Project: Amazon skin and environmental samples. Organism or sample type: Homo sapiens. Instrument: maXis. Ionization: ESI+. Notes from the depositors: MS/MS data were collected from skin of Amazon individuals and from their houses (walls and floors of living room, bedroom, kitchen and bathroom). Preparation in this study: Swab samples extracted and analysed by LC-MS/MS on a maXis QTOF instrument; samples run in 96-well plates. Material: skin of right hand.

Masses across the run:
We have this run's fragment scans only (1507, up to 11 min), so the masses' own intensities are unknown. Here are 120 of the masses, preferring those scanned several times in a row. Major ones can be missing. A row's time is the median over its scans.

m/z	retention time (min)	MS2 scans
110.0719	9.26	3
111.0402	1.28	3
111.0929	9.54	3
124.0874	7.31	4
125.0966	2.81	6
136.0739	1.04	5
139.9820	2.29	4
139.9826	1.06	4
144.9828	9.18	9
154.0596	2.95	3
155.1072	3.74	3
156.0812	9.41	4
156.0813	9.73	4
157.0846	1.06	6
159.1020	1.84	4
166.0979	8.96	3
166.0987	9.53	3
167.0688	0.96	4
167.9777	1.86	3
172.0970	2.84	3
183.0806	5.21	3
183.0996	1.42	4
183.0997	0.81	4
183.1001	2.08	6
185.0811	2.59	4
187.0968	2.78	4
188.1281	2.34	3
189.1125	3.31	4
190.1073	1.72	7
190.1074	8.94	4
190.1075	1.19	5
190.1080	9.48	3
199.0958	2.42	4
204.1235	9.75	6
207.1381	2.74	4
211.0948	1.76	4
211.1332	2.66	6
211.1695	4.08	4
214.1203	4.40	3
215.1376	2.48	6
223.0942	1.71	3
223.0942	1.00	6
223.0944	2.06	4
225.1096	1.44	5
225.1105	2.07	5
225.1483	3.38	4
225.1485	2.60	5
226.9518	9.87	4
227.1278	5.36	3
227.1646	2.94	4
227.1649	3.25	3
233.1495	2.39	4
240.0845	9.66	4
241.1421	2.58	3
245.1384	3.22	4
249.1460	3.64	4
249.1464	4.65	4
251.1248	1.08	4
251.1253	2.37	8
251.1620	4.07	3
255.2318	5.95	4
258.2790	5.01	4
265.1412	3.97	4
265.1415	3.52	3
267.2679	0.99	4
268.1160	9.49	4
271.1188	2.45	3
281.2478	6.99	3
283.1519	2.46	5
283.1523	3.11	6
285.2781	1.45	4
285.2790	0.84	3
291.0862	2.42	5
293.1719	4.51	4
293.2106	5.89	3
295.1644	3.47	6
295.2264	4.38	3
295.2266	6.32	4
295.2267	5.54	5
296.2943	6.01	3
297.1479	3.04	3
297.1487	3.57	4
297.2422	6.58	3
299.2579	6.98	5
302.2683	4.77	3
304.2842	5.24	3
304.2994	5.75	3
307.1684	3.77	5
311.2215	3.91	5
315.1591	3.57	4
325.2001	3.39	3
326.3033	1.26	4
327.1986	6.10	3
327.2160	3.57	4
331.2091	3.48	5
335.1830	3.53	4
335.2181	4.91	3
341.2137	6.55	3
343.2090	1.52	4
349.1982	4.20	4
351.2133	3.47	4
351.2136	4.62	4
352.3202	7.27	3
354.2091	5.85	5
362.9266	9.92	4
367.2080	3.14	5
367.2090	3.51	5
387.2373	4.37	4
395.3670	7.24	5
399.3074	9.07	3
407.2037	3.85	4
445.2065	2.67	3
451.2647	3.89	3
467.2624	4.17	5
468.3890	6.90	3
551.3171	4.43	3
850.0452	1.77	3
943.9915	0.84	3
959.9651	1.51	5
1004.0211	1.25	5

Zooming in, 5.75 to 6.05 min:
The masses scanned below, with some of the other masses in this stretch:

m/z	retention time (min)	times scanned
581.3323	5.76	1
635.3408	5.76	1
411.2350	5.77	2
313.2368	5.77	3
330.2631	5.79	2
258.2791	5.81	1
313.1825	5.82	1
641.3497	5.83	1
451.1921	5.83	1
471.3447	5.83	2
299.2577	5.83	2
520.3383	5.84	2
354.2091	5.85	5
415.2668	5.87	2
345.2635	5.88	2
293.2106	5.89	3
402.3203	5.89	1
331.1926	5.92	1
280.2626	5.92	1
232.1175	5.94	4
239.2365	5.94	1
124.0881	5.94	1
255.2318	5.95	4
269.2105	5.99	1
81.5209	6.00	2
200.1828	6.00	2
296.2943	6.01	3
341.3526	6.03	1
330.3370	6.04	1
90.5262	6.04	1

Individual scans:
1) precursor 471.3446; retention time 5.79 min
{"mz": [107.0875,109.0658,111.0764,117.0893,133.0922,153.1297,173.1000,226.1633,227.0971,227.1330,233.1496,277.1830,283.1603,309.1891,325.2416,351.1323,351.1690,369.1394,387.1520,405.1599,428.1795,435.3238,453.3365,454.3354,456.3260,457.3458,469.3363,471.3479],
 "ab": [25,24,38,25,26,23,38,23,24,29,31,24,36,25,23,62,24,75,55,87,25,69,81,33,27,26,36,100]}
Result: Tentative composition C30H47O4+. This scan alone may not settle the call. Much of the strong signal is not assigned to this ion.

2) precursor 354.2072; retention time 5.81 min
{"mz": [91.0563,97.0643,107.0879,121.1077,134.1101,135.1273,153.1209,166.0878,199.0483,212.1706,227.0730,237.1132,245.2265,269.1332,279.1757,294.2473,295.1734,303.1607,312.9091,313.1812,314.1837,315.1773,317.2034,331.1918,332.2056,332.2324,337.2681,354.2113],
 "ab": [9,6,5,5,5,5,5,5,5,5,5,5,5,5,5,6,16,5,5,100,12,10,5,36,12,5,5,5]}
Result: Tentative composition C22H28NO3+. (p = 0.80).
Peaks: m/z 97.0643 C6H9O+ | m/z 269.1332 C21H17+ | m/z 279.1757 C20H23O+ loss of C2H5NO2 | m/z 313.1812 C20H25O3+ loss of C2H3N

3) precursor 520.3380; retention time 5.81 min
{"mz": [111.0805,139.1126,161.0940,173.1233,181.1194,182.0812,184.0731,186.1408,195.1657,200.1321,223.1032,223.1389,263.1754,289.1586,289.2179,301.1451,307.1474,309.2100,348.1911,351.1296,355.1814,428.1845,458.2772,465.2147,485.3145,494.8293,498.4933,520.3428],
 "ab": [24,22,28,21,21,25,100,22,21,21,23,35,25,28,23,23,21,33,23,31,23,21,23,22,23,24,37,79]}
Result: Composition C26H51NO7P+; not identified further. This scan alone may not settle the call.

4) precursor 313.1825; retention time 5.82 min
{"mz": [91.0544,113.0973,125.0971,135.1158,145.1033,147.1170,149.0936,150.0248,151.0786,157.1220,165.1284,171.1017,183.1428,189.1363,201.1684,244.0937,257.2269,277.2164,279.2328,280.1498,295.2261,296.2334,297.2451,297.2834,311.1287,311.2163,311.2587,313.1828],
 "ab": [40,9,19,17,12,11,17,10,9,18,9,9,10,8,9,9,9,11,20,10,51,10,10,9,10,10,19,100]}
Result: Fragments with one fitting formula: 165.1284 C11H17O+, 147.1170 C11H15+, 125.0971 C8H13O+, 91.0544 C7H7+. Often a marker: 91.0544 (benzyl or tropylium); isomers are possible.

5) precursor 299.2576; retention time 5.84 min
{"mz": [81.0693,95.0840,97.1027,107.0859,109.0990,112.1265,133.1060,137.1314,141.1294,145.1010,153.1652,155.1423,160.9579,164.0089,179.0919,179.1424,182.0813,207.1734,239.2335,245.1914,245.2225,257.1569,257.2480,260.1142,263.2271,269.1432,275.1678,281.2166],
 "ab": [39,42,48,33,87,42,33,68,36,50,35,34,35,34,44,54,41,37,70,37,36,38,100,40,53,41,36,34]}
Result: Tentative composition C18H35O3+. Much of the strong signal is not assigned to this ion.

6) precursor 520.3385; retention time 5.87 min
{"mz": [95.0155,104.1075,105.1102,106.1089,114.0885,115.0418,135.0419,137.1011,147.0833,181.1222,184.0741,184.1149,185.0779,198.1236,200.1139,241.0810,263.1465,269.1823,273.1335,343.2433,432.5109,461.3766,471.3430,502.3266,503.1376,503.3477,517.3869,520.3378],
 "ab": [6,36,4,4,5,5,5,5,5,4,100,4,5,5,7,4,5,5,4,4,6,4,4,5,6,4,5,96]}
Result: [M+H]+ of LPC 18:2, C26H50NO7P (rule-based lipid annotation).
Peaks: m/z 104.1075 C5H14NO+ | m/z 181.1222 C11H17O2+ | m/z 184.0741 C5H15NO4P+ | m/z 502.3266 C26H49NO6P+ loss of H2O | m/z 520.3378 precursor

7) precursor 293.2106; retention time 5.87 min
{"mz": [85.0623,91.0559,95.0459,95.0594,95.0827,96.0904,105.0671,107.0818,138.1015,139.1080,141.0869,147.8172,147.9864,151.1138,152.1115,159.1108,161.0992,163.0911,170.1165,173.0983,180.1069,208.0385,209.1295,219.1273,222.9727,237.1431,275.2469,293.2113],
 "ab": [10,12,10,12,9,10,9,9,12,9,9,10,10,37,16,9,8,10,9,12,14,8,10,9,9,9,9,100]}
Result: Tentative composition C18H29O3+. This scan alone may not settle the call. Much of the strong signal is not assigned to this ion.

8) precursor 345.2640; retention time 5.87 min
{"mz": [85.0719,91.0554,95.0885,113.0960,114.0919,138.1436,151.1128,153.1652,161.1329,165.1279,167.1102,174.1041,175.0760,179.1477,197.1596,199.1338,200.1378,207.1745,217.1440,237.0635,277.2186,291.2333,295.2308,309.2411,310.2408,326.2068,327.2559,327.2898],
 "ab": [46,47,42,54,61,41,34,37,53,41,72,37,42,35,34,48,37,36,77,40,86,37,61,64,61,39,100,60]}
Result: Composition C19H37O5+; not identified further. Much of the strong signal is not assigned to this ion.

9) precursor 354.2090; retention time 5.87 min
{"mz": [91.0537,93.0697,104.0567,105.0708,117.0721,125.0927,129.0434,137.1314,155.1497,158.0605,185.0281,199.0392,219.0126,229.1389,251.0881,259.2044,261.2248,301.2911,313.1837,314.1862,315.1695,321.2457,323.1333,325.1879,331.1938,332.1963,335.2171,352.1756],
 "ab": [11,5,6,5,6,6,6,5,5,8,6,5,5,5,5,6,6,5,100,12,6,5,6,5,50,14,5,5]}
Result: Tentative composition C22H28NO3+. This scan alone may not settle the call. Much of the strong signal is not assigned to this ion.

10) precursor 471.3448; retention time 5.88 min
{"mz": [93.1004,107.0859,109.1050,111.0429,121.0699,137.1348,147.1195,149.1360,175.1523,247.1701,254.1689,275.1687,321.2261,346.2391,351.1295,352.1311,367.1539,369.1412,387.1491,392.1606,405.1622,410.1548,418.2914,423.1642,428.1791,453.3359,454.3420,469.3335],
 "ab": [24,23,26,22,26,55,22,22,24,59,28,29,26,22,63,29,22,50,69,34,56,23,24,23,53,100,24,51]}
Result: Tentative composition C30H47O4+. This scan alone may not settle the call. Much of the strong signal is not assigned to this ion.

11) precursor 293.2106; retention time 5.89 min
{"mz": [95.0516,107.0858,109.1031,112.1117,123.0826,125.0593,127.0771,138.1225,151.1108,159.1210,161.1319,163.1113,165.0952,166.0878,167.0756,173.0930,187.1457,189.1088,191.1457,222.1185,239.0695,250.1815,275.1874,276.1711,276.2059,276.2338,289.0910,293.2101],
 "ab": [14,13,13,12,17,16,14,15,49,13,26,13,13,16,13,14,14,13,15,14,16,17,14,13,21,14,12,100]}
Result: Tentative composition C18H29O3+. Much of the strong signal is not assigned to this ion.

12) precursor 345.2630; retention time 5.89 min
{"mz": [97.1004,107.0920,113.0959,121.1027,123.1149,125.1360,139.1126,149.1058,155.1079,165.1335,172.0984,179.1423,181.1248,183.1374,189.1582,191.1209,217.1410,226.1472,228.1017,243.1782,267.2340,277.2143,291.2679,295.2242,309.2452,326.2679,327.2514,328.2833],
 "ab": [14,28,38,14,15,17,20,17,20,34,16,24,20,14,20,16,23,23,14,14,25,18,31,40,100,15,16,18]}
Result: Composition C19H37O5+; not identified further. This scan alone may not settle the call. Much of the strong signal is not assigned to this ion.

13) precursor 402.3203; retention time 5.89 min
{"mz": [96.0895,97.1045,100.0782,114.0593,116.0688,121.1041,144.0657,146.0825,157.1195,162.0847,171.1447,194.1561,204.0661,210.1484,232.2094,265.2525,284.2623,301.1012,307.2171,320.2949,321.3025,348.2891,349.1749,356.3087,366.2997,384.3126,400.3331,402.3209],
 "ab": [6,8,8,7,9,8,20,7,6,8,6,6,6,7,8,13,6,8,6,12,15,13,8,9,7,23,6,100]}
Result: Tentative composition C22H44NO5+. This scan alone may not settle the call.

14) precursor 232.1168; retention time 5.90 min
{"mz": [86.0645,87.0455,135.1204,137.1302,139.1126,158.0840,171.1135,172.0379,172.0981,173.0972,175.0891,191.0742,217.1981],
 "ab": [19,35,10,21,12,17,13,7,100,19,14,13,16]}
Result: Composition C10H18NO5+; not identified further. This scan alone may not settle the call.

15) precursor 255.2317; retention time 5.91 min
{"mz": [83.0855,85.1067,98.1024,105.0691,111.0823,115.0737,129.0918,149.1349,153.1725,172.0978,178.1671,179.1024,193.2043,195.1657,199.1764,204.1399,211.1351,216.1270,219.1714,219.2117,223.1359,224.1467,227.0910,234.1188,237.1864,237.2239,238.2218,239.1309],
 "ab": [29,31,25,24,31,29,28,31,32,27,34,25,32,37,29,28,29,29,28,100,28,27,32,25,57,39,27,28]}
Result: Composition C16H31O2+; not identified further. Much of the strong signal is not assigned to this ion.

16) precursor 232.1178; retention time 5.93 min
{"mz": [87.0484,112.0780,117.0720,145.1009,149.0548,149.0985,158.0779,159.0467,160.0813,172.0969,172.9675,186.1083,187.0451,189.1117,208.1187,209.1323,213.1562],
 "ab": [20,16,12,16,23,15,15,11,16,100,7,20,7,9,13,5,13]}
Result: Composition C10H18NO5+; not identified further. Much of the strong signal is not assigned to this ion.

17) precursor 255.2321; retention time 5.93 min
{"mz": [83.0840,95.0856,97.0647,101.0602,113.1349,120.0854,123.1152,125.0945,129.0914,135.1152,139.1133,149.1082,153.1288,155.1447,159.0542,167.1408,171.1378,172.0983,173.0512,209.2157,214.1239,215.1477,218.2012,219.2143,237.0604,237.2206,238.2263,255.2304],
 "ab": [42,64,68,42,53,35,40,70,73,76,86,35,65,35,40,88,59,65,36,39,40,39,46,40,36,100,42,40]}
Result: Composition C16H31O2+; not identified further. This scan alone may not settle the call. Much of the strong signal is not assigned to this ion.

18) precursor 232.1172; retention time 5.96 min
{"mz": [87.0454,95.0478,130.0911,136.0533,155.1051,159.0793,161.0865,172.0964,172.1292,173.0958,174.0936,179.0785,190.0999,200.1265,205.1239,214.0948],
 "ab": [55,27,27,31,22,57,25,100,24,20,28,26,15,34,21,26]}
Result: Composition C10H18NO5+; not identified further. This scan alone may not settle the call.

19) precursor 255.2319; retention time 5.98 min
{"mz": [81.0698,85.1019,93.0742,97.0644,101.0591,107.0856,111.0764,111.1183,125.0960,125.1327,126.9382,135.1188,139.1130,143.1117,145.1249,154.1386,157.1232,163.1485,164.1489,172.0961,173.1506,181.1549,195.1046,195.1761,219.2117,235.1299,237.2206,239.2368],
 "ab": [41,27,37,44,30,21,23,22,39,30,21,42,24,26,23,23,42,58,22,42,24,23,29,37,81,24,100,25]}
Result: Composition C16H31O2+; not identified further.

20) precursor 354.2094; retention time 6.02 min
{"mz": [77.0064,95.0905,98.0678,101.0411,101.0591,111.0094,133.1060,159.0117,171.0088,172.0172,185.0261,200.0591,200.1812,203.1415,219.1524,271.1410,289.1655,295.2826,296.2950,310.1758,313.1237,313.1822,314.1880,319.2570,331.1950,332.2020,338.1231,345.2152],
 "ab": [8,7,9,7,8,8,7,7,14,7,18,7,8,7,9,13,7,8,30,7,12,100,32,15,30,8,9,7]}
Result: Tentative composition C22H28NO3+. This scan alone may not settle the call.

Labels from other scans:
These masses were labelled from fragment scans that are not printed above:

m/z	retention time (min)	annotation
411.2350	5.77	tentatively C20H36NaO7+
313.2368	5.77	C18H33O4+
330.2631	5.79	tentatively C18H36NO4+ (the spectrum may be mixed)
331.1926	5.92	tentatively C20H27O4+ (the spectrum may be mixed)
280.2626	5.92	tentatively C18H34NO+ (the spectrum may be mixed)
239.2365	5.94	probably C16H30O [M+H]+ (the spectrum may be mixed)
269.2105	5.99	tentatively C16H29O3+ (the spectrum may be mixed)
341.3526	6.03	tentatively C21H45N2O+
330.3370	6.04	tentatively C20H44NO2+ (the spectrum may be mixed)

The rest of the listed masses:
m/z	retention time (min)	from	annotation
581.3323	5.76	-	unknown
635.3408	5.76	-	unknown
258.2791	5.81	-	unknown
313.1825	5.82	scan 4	unknown
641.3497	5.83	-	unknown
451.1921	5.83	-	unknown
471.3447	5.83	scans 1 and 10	tentatively C30H47O4+ (the spectrum may be mixed)
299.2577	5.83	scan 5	tentatively C18H35O3+ (the spectrum may be mixed)
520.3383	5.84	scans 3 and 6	LPC 18:2, C26H50NO7P [M+H]+
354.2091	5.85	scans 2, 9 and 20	tentatively C22H28NO3+
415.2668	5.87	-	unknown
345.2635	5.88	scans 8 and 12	probably C19H37O5+ (the spectrum may be mixed)
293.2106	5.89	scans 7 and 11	tentatively C18H29O3+ (the spectrum may be mixed)
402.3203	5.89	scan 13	tentatively C22H44NO5+
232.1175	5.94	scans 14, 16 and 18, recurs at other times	probably C10H18NO5+ (perhaps background, or a peak's tail)
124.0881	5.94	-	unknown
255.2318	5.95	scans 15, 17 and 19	probably C16H31O2+ (the spectrum may be mixed)
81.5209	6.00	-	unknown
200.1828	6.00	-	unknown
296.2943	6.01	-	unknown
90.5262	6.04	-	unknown